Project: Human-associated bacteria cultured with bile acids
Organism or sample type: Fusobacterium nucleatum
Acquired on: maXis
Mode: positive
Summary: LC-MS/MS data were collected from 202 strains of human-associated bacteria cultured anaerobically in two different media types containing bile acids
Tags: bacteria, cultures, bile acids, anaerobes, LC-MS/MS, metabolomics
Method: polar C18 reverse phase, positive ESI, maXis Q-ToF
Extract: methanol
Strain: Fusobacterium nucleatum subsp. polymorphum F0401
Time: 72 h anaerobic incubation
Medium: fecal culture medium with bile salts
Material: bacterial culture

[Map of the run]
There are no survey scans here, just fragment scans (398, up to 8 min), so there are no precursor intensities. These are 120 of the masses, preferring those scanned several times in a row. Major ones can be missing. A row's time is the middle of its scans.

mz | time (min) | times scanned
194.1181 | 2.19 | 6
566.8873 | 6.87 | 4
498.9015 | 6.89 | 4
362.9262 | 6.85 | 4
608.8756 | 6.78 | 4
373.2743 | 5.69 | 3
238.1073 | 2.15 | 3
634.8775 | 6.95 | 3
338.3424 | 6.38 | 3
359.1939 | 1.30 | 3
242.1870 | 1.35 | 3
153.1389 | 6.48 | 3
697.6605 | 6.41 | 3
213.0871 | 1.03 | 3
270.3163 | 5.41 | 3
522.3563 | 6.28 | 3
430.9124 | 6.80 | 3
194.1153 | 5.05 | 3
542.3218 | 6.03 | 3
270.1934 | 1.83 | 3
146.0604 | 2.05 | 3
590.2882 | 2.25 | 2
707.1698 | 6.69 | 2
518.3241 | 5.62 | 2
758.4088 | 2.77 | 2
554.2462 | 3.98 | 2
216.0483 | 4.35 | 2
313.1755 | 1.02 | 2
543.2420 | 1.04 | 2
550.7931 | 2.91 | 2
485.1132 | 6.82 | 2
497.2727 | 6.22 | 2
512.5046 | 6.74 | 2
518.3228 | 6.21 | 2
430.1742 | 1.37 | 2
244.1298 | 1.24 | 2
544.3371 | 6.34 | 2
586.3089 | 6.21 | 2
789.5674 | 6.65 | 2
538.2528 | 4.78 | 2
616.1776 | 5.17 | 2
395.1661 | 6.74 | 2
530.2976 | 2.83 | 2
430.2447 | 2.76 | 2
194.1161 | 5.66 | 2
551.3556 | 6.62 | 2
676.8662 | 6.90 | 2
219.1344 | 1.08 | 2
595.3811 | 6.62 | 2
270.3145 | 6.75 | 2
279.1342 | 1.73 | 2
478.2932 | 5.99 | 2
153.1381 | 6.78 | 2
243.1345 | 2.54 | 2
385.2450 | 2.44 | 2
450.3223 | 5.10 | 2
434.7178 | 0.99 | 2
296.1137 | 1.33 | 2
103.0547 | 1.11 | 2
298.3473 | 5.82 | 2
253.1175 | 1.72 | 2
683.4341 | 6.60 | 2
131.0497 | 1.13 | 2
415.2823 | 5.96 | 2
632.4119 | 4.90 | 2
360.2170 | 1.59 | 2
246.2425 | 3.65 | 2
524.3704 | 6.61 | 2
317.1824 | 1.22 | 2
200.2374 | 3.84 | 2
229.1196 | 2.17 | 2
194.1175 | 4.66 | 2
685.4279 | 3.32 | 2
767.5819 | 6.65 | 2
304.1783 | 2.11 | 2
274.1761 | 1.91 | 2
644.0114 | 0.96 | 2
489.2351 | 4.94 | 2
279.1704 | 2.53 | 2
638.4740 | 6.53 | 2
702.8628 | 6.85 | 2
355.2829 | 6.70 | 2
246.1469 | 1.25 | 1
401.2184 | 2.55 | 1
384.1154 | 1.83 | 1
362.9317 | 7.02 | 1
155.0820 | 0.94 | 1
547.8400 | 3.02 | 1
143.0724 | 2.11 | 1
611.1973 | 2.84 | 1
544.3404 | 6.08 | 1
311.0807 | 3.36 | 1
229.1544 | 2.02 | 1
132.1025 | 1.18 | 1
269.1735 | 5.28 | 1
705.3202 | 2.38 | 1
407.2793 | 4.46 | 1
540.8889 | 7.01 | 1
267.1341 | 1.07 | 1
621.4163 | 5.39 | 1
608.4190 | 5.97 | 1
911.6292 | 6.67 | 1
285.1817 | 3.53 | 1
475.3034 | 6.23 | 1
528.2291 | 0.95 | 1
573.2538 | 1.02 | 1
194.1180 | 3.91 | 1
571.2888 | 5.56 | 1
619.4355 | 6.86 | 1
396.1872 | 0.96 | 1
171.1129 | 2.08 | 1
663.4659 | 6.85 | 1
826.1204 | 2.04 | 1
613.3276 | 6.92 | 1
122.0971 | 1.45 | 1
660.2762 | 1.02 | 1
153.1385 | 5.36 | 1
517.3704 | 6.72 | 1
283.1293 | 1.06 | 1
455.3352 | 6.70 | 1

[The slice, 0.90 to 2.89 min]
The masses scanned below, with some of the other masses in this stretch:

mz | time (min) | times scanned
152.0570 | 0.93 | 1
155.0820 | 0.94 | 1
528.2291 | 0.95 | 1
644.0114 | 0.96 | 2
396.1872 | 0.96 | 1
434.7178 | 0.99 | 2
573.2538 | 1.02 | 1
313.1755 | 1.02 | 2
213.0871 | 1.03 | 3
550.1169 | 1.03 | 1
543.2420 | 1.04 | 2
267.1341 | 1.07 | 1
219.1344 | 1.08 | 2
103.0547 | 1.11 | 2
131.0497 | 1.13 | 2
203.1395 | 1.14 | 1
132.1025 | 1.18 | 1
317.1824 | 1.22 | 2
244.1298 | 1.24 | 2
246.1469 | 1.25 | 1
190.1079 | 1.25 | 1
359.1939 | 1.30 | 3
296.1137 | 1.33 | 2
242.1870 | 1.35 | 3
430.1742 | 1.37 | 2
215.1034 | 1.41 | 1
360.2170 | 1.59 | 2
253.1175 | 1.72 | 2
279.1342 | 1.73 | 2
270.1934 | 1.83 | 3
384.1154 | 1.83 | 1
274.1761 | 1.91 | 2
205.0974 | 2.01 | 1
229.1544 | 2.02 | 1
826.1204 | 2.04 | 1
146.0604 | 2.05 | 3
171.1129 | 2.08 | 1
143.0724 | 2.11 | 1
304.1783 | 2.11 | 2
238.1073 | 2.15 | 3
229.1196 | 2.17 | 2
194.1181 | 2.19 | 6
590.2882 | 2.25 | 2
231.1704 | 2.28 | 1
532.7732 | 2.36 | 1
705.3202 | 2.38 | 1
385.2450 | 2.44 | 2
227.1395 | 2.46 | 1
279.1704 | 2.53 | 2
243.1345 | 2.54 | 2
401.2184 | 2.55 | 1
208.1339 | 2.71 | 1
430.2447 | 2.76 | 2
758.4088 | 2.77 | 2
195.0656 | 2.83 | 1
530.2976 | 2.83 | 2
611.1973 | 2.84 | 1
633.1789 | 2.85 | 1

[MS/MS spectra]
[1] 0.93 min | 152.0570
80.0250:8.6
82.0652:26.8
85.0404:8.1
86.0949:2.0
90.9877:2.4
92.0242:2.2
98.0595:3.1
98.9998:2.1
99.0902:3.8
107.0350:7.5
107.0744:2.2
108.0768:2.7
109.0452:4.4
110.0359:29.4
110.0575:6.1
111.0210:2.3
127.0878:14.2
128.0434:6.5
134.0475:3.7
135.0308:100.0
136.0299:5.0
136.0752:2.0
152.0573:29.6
The ion is C5H6N5O+. Class: Imidazopyrimidines.
Assigned peaks: 80.0250 C3H2N3+ (C2H4N2O lost); 85.0404 C3H5N2O+ (C2HN3 lost); 107.0350 C4H3N4+ (CH3NO lost); 110.0359 C4H4N3O+ (CH2N2 lost); 135.0308 C5H3N4O+ (NH3 lost); 152.0573 C5H6N5O+ precursor

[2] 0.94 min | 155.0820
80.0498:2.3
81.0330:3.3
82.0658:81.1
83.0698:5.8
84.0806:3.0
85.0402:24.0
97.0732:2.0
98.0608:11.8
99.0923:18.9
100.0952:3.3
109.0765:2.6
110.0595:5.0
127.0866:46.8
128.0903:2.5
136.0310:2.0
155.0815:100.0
The ion is C7H11N2O2+. Class: Carboxylic acids and derivatives.
Assigned peaks: 81.0330 C5H5O+ (C2H6N2O lost); 82.0658 C5H8N+ (C2H3NO2 lost); 85.0402 C3H5N2O+ (C4H6O lost); 98.0608 C5H8NO+ (C2H3NO lost); 99.0923 C5H11N2+ (C2O2 lost); 110.0595 C6H8NO+ (CH3NO lost); 127.0866 C6H11N2O+ (CO lost); 155.0815 C7H11N2O2+ precursor

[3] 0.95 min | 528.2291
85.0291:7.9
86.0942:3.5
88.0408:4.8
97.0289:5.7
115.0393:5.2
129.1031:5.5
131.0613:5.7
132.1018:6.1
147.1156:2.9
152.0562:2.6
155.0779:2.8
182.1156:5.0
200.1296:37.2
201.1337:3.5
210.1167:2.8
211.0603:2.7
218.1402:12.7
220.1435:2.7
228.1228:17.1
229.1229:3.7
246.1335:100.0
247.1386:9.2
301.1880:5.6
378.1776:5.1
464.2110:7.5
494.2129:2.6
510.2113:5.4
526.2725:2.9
The ion is C21H38NO14+.
Assigned peaks: 85.0291 C4H5O2+; 97.0289 C5H5O2+; 115.0393 C5H7O3+; 132.1018 C6H14NO2+; 200.1296 C10H18NO3+; 218.1402 C10H20NO4+; 228.1228 C11H18NO4+; 246.1335 C11H20NO5+; 378.1776 C16H28NO9+

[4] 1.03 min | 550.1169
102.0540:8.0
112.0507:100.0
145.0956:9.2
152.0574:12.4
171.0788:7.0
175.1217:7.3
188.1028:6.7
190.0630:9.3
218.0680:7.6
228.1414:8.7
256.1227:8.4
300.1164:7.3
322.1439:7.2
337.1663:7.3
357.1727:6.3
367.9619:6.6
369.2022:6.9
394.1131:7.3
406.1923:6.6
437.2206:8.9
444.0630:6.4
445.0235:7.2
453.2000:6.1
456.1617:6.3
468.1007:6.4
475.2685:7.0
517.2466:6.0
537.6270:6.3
Tentative composition C18H25N5O13P+.
Possible structures for C18H24N5O13P [M+H]+ (probability): Nc1ccn(C2OC(CO)C(OP(=O)(O)OCC3OC(n4ccc(=O)[nH]c4=O)C(O)C3O)C2O)c(=O)n1: 37%; Nc1ccn(C2OC(COP(=O)(O)OC3C(CO)OC(n4ccc(=O)[nH]c4=O)C3O)C(O)C2O)c(=O)n1: 12%; none of these: 51%
Assigned peaks: 112.0507 C4H6N3O+; 152.0574 C5H6N5O+; 188.1028 C7H14N3O3+; 190.0630 C7H13NO3P+; 394.1131 C12H21N5O8P+

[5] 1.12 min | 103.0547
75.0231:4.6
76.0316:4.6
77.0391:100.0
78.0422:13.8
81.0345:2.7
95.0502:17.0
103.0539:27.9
The ion is C8H7+.
Assigned peaks: 77.0391 C6H5+ (C2H2 lost); 103.0539 C8H7+ precursor

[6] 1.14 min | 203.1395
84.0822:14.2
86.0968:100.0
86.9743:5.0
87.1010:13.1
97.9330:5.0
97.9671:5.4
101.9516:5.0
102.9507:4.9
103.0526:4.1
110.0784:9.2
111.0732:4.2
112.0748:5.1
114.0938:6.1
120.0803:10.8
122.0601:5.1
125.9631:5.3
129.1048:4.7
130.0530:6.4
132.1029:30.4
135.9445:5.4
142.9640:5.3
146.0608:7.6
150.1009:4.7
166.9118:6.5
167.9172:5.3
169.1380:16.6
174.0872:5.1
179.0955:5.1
Ion C9H19N2O3+, likely [M+H]+ of C9H18N2O3; structure open. Class: Carboxylic acids and derivatives.
Possible structures for C9H18N2O3 [M+H]+ (probability): Ala-Ile, CCC(C)C(NC(=O)C(C)N)C(=O)O: 15%; Ala-Leu, CC(C)CC(NC(=O)C(C)N)C(=O)O: 6%; Leu-ala, CC(C)CC(N)C(=O)NC(C)C(=O)O: 5%; H-Beta-Ala-Leu-OH, CC(C)CC(NC(=O)CCN)C(=O)O: 4%; none of these: 70%
Assigned peaks: 86.0968 C5H12N+; 120.0803 C8H10N+; 122.0601 C7H8NO+; 132.1029 C6H14NO2+ (C3H5NO lost)

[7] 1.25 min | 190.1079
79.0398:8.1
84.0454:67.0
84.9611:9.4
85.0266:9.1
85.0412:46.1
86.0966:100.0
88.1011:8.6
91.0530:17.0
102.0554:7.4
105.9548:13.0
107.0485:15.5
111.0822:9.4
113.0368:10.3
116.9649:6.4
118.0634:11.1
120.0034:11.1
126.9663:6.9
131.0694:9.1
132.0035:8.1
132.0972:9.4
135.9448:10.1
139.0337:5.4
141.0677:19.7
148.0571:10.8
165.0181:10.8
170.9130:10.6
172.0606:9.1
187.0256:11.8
The ion is C8H16NO4+. Class: Carboxylic acids and derivatives.
Assigned peaks: 79.0398 C2H7O3+; 84.0454 C4H6NO+; 86.0966 C5H12N+; 102.0554 C4H8NO2+ (C4H8O2 lost); 107.0485 C7H7O+

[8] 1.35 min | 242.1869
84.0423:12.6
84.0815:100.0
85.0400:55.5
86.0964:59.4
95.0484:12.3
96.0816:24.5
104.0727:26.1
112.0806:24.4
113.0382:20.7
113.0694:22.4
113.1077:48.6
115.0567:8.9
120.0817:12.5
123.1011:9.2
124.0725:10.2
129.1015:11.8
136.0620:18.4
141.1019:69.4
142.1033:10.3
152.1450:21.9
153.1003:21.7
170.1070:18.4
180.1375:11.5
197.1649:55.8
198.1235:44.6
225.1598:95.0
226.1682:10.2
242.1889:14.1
Tentative composition C12H24N3O2+.
Possible structures for C12H23N3O2 [M+H]+ (probability): 3-(4-aminobutyl)-6-(2-methylpropyl)piperazine-2,5-dione, CC(C)CC1NC(=O)C(CCCCN)NC1=O: 11%; none of these: 89%
Assigned peaks: 84.0815 C5H10N+; 85.0400 C3H5N2O+; 86.0964 C5H12N+; 96.0816 C6H10N+; 113.0382 C9H5+; 113.1077 C6H13N2+; 120.0817 C8H10N+; 141.1019 C7H13N2O+; 197.1649 C11H21N2O+ (CH3NO lost); 198.1235 C9H16N3O2+ (C3H8 lost); 225.1598 C12H21N2O2+ (NH3 lost); 242.1889 C12H24N3O2+ precursor

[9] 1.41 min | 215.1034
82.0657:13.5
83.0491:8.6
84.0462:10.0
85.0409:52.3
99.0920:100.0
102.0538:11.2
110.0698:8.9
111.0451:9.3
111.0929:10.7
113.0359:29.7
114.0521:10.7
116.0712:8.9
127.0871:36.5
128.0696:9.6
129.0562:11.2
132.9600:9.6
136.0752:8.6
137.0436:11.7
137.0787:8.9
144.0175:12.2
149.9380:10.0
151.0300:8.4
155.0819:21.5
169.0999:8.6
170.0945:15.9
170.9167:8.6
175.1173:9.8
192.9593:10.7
Ion C9H15N2O4+, likely [M+H]+ of C9H14N2O4; structure open.
Possible structures for C9H14N2O4 [M+H]+ (probability): Cairomycin A, CC(C)C1NC(=O)C(CC(=O)O)NC1=O: 10%; none of these: 90%
Assigned peaks: 82.0657 C5H8N+; 83.0491 C5H7O+; 85.0409 C3H5N2O+; 99.0920 C5H11N2+; 111.0451 C6H7O2+; 111.0929 C6H11N2+; 113.0359 C4H5N2O2+; 116.0712 C5H10NO2+ (C4H5NO2 lost); 127.0871 C6H11N2O+ (C3H4O3 lost); 136.0752 C8H10NO+ (CH5NO3 lost); 144.0175 C4H4N2O4+•; 155.0819 C7H11N2O2+ (C2H4O2 lost)

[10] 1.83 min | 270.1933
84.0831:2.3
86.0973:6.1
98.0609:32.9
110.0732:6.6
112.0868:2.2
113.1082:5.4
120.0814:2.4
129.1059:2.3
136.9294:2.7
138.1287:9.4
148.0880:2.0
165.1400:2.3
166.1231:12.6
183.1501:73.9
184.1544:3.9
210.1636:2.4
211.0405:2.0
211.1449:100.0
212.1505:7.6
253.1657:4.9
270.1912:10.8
Ion C12H24N5O2+, likely [M+H]+ of C12H23N5O2; structure open. Class: Carboxylic acids and derivatives.
Possible structures for C12H23N5O2 [M+H]+ (probability): cyclo(L-Leu-Arg), CC(C)CC1NC(=O)C(CCCNC(=N)N)NC1=O: 44%; CCC(C)C1NC(=O)C(CCCNC(=N)N)NC1=O (in silico): 7%; none of these: 49%
Assigned peaks: 86.0973 C5H12N+; 98.0609 C5H8NO+; 113.1082 C6H13N2+; 138.1287 C9H16N+; 166.1231 C10H16NO+; 183.1501 C10H19N2O+ (C2H5N3O lost); 211.1449 C11H19N2O2+ (CH5N3 lost); 253.1657 C12H21N4O2+ (NH3 lost); 270.1912 C12H24N5O2+ precursor

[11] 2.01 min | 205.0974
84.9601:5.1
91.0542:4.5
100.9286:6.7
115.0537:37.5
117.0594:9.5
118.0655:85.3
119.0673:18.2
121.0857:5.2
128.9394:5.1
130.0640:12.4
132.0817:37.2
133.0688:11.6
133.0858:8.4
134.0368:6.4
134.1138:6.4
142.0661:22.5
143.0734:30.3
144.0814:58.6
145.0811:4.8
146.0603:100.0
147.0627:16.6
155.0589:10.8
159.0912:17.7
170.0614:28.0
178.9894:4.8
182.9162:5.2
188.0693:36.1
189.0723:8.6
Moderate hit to Tryptophan, NC(Cc1c[nH]c2ccccc12)C(=O)O; C11H12N2O2 as [M+H]+. The formula is firmer than the structure. Compound class: Indoles and derivatives.
Assigned peaks: 91.0542 C7H7+; 115.0537 C9H7+ (C2H6N2O2 lost); 118.0655 C8H8N+ (C3H5NO2 lost); 132.0817 C9H10N+ (C2H3NO2 lost); 142.0661 C10H8N+ (CH5NO2 lost); 143.0734 C10H9N+•; 144.0814 C10H10N+ (CH3NO2 lost); 146.0603 C9H8NO+ (C2H5NO lost); 159.0912 C10H11N2+ (CH2O2 lost); 170.0614 C11H8NO+ (H2O + NH3 lost)

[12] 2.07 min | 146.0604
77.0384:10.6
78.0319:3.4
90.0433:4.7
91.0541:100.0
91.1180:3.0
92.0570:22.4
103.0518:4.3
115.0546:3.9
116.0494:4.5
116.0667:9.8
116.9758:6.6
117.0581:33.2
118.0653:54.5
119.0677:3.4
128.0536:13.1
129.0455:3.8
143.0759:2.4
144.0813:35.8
The ion is C9H8NO+. Class: Indoles and derivatives. Possibly formed in the source.
Assigned peaks: 77.0384 C6H5+ (C3H3NO lost); 91.0541 C7H7+ (C2HNO lost); 116.0494 C8H6N+ (CH2O lost); 117.0581 C8H7N+•; 118.0653 C8H8N+ (CO lost)

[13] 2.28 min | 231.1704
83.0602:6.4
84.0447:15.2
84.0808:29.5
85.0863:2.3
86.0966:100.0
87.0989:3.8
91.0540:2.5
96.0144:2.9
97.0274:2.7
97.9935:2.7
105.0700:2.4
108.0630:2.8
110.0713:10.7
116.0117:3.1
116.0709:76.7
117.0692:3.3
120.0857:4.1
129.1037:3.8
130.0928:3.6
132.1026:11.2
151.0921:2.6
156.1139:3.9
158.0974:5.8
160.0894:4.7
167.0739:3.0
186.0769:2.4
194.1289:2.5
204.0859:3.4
Ion C11H23N2O3+, likely [M+H]+ of C11H22N2O3; structure open. Class: Carboxylic acids and derivatives.
Assigned peaks: 83.0602 C4H7N2+; 84.0447 C4H6NO+; 84.0808 C5H10N+; 86.0966 C5H12N+; 116.0709 C5H10NO2+; 132.1026 C6H14NO2+ (C5H9NO lost)

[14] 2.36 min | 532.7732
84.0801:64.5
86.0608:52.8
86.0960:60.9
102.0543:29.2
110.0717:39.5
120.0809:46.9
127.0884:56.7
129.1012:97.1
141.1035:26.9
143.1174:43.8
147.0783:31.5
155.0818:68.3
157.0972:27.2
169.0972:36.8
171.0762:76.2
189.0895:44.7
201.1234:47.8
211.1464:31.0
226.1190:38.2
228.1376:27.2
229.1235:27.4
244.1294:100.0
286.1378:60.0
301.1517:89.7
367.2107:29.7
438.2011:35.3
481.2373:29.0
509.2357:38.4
Small ions: 141.1035 C7H13N2O+, 120.0809 C8H10N+, 102.0543 C4H8NO2+, 86.0960 C5H12N+, 86.0608 C4H8NO+, 84.0801 C5H10N+. Often a marker: 120.0809 (phenylalanine immonium), 86.0960 (leucine or isoleucine immonium), 84.0801 (lysine or pipecolate immonium); isomers are possible.

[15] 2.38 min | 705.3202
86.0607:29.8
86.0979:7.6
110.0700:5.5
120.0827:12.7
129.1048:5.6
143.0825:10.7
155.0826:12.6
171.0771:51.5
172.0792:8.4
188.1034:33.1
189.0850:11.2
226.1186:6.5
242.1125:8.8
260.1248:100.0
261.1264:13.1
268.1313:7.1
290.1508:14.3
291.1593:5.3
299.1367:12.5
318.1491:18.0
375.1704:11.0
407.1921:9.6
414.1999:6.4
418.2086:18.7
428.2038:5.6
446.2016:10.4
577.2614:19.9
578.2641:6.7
Ion C31H45N8O11+, likely [M+H]+ of C31H44N8O11; structure open.
Assigned peaks: 86.0607 C4H8NO+; 143.0825 C6H11N2O2+; 155.0826 C7H11N2O2+; 171.0771 C7H11N2O3+; 188.1034 C7H14N3O3+; 226.1186 C10H16N3O3+; 290.1508 C15H20N3O3+

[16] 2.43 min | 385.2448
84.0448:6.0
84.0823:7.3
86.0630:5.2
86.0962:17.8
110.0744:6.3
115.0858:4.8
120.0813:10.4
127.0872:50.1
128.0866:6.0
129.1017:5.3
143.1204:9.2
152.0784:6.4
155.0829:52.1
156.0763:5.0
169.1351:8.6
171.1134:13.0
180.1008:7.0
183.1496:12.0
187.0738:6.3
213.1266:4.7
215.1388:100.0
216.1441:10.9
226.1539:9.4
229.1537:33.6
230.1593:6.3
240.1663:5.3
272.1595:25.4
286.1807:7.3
Ion C18H33N4O5+, likely [M+H]+ of C18H32N4O5; structure open. Class: Polypeptides.
Possible structures for C18H32N4O5 [M+H]+ (probability): CC(C)CC(N)C(=O)NCC(=O)N1CCCC1C(=O)NC(C(=O)O)C(C)C (in silico): 9%; CCC(C)C(N)C(=O)NCC(=O)N1CCCC1C(=O)NC(C(=O)O)C(C)C (in silico): 6%; none of these: 85%
Assigned peaks: 84.0448 C4H6NO+; 86.0962 C5H12N+; 115.0858 C5H11N2O+; 120.0813 C8H10N+; 127.0872 C6H11N2O+; 129.1017 C6H13N2O+; 155.0829 C7H11N2O2+; 156.0763 C6H10N3O2+; 169.1351 C9H17N2O+; 171.1134 C8H15N2O2+; 183.1496 C10H19N2O+; 213.1266 C15H17O+; 215.1388 C10H19N2O3+; 229.1537 C11H21N2O3+; 272.1595 C12H22N3O4+

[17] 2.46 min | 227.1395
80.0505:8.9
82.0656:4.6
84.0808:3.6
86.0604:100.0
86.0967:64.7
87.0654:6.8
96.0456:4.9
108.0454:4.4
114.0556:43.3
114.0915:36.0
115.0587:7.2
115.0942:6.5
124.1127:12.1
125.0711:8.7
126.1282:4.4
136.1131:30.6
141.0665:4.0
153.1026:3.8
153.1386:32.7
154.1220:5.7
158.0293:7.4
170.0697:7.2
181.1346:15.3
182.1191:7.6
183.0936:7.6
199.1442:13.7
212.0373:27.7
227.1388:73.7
[M+H]+ of C11H18N2O3. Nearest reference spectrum cyclo(L-Leu-L-4-Hyp), CC(C)CC1NC(=O)C2CC(O)CN2C1=O; the fit is partial, so an isomer is as likely. Compound class: Organic acids and derivatives / Carboxylic acids and derivatives.
Assigned peaks: 80.0505 C5H6N+; 86.0604 C4H8NO+; 86.0967 C5H12N+; 114.0556 C5H8NO2+; 114.0915 C6H12NO+; 124.1127 C8H14N+; 136.1131 C9H14N+ (C2H5NO3 lost); 153.1386 C9H17N2+ (C2H2O3 lost); 154.1220 C9H16NO+ (C2H3NO2 lost); 181.1346 C10H17N2O+ (CH2O2 lost); 182.1191 C10H16NO2+ (CH3NO lost); 199.1442 C10H19N2O2+ (CO lost); 227.1388 C11H19N2O3+ precursor

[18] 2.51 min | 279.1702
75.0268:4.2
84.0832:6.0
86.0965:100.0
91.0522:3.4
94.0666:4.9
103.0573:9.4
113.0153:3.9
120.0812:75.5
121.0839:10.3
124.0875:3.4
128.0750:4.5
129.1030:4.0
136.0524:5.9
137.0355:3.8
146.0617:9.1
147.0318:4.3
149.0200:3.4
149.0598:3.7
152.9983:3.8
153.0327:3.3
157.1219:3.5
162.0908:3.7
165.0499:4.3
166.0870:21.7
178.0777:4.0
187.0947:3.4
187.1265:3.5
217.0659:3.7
[M+H]+ of C15H22N2O3. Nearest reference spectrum H-Leu-Phe-OH, CC(C)CC(N)C(=O)NC(Cc1ccccc1)C(=O)O; the fit is partial, so an isomer is as likely. Belongs to Organic acids and derivatives > Carboxylic acids and derivatives.
Assigned peaks: 86.0965 C5H12N+; 120.0812 C8H10N+; 166.0870 C9H12NO2+

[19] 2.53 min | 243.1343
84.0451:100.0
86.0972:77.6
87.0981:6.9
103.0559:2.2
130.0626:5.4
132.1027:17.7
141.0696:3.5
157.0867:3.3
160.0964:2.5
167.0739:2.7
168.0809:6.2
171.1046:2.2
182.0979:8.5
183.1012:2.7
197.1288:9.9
The ion is C11H19N2O4+. Class: Carboxylic acids and derivatives.
Assigned peaks: 84.0451 C4H6NO+; 86.0972 C5H12N+; 132.1027 C6H14NO2+; 197.1288 C10H17N2O2+ (CH2O2 lost)

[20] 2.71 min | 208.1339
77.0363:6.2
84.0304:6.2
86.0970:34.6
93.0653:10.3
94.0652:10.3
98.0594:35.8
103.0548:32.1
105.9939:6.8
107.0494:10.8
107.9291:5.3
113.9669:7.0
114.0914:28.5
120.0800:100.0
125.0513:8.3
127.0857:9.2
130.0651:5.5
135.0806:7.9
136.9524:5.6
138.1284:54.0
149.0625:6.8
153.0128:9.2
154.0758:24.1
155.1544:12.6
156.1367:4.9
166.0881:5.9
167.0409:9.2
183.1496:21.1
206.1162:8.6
The ion is C12H18NO2+. Class: Carboxylic acids and derivatives.
Assigned peaks: 86.0970 C5H12N+; 94.0652 C6H8N+; 98.0594 C5H8NO+; 103.0548 C8H7+; 107.0494 C7H7O+; 114.0914 C6H12NO+ (C6H6O lost); 120.0800 C8H10N+ (C4H8O2 lost); 130.0651 C9H8N+; 135.0806 C9H11O+ (C3H7NO lost); 138.1284 C9H16N+ (C3H2O2 lost)

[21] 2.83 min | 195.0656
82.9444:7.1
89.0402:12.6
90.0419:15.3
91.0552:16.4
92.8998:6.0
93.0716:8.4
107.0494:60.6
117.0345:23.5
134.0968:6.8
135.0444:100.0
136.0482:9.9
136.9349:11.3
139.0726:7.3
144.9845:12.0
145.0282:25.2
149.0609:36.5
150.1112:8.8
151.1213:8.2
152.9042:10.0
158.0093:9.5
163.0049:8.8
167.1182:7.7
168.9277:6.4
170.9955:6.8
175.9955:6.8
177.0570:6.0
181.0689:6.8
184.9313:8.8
Ion C10H11O4+, likely [M+H]+ of C10H10O4; structure open.
Assigned peaks: 91.0552 C7H7+; 107.0494 C7H7O+ (C3H4O3 lost); 117.0345 C8H5O+ (C2H6O3 lost); 135.0444 C8H7O2+ (C2H4O2 lost); 145.0282 C9H5O2+; 149.0609 C9H9O2+ (CH2O2 lost)

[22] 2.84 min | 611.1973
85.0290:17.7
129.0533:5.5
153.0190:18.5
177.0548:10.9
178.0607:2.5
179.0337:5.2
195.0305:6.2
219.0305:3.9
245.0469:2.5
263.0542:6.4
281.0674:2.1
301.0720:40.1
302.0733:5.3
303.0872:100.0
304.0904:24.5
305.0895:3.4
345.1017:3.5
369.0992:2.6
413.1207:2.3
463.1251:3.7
[M+H]+ of C28H34O15. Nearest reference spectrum Hesperidin, COc1ccc(C2CC(=O)c3c(O)cc(OC4OC(COC5OC(C)C(O)C(O)C5O)C(O)C(O)C4O)cc3O2)cc1O; the fit is partial, so an isomer is as likely. Ambiguous: Neohesperidin (COc1ccc(C2CC(=O)c3c(O)cc(OC4OC(CO)C(O)C(O)C4OC4OC(C)C(O)C(O)C4O)cc3O2)cc1O) fits too. Class: Flavonoids.
Assigned peaks: 85.0290 C4H5O2+; 153.0190 C7H5O4+; 177.0548 C10H9O3+; 179.0337 C9H7O4+; 195.0305 C9H7O5+; 219.0305 C11H7O5+; 263.0542 C13H11O6+; 281.0674 C13H13O7+; 301.0720 C16H13O6+; 303.0872 C16H15O6+; 369.0992 C20H17O7+

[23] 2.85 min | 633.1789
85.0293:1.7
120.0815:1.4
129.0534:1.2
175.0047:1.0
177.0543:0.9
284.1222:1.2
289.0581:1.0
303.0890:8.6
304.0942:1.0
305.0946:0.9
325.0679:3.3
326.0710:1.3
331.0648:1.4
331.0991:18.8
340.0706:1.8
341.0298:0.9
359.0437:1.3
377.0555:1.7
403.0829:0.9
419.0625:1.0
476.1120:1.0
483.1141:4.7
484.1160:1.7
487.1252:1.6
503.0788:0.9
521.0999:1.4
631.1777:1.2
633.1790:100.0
Comes out with scan 22, and together they fit one molecule, C28H34O15, as [M+H]+ there and [M+Na]+ here. [M+Na]+ of C28H34O15; probably Hesperidin, COc1ccc(C2CC(=O)c3c(O)cc(OC4OC(COC5OC(C)C(O)C(O)C5O)C(O)C(O)C4O)cc3O2)cc1O or a near isomer.
Possible structures for C28H34O15 [M+Na]+ (probability): Hesperidin, COc1ccc(C2CC(=O)c3c(O)cc(OC4OC(COC5OC(C)C(O)C(O)C5O)C(O)C(O)C4O)cc3O2)cc1O: 8%; Neohesperidin, COc1ccc(C2CC(=O)c3c(O)cc(OC4OC(CO)C(O)C(O)C4OC4OC(C)C(O)C(O)C4O)cc3O2)cc1O: 5%; Clematin, COc1cc(C2CC(=O)c3c(O)cc(OC4OC(COC5OC(C)C(O)C(O)C5O)C(O)C(O)C4O)cc3O2)ccc1O: 4%; COc1cc(C2CC(=O)c3c(O)cc(OC4OC(CO)C(O)C(O)C4OC4OC(C)C(O)C(O)C4O)cc3O2)ccc1O: 3%; none of these: 80%
Assigned peaks: 85.0293 C4H5O2+; 129.0534 C4H10NaO3+; 177.0543 C10H9O3+; 289.0581 C11H13O9+; 303.0890 C16H15O6+; 359.0437 C8H16NaO14+; 503.0788 C21H20NaO13+; 633.1790 C28H34NaO15+ precursor

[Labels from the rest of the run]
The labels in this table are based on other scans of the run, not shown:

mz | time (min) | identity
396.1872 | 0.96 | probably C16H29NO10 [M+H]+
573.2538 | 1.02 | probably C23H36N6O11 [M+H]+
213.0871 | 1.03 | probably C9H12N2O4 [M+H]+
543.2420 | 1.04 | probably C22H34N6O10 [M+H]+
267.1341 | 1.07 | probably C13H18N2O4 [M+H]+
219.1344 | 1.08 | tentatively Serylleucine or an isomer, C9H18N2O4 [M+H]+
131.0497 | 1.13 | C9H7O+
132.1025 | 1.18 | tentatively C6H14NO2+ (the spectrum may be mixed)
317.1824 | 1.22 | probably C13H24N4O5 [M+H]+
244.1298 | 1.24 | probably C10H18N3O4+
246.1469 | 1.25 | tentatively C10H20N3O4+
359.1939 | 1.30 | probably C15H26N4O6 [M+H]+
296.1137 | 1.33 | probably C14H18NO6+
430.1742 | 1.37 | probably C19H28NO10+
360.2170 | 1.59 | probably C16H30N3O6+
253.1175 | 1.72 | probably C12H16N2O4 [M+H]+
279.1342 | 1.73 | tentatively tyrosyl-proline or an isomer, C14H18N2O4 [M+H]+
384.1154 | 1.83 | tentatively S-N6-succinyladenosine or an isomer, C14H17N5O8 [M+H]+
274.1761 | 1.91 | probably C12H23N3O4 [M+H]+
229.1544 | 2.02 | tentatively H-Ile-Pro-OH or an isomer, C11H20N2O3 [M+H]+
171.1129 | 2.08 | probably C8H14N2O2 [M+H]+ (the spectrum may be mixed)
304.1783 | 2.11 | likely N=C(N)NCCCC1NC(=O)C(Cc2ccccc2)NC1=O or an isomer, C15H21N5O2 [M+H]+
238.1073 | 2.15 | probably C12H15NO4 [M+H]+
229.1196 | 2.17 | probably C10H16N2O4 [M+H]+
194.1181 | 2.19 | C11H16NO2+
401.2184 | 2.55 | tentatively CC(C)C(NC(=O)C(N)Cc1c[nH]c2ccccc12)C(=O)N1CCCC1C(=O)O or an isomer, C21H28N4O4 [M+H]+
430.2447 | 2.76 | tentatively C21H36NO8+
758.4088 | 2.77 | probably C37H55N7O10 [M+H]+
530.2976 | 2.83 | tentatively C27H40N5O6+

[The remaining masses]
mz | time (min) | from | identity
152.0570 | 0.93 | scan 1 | C5H6N5O+
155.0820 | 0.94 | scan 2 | C7H11N2O2+
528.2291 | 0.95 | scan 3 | C21H38NO14+
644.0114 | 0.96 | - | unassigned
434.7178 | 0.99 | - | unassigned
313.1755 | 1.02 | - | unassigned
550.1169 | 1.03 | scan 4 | tentatively C18H25N5O13P+
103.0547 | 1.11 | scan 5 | C8H7+
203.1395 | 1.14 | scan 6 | probably C9H18N2O3 [M+H]+
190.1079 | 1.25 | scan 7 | C8H16NO4+
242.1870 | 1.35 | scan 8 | tentatively C12H24N3O2+
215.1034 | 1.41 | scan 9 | probably C9H14N2O4 [M+H]+
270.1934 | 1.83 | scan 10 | probably C12H23N5O2 [M+H]+
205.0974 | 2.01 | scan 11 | tentatively Tryptophan or an isomer, C11H12N2O2 [M+H]+
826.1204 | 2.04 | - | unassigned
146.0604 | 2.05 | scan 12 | C9H8NO+
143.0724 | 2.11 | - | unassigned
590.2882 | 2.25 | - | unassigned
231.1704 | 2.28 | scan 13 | probably C11H22N2O3 [M+H]+
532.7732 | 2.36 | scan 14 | unassigned
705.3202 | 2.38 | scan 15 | probably C31H44N8O11 [M+H]+
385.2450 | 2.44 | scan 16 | probably C18H32N4O5 [M+H]+
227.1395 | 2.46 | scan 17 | tentatively cyclo(L-Leu-L-4-Hyp) or an isomer, C11H18N2O3 [M+H]+
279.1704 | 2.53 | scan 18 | tentatively H-Leu-Phe-OH or an isomer, C15H22N2O3 [M+H]+
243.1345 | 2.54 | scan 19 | C11H19N2O4+
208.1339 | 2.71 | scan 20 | C12H18NO2+
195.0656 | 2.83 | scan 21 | probably C10H10O4 [M+H]+
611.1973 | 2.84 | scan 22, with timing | probably [M+H]+ of the molecule that gives 633.1789 (likely Hesperidin or an isomer)
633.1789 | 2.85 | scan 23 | likely Hesperidin or an isomer, C28H34O15 [M+Na]+

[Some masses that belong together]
- At 2.85 min, 2 masses probably come from one molecule, likely Hesperidin or an isomer (C28H34O15): 633.1789 [M+Na]+ and 611.1973 [M+H]+.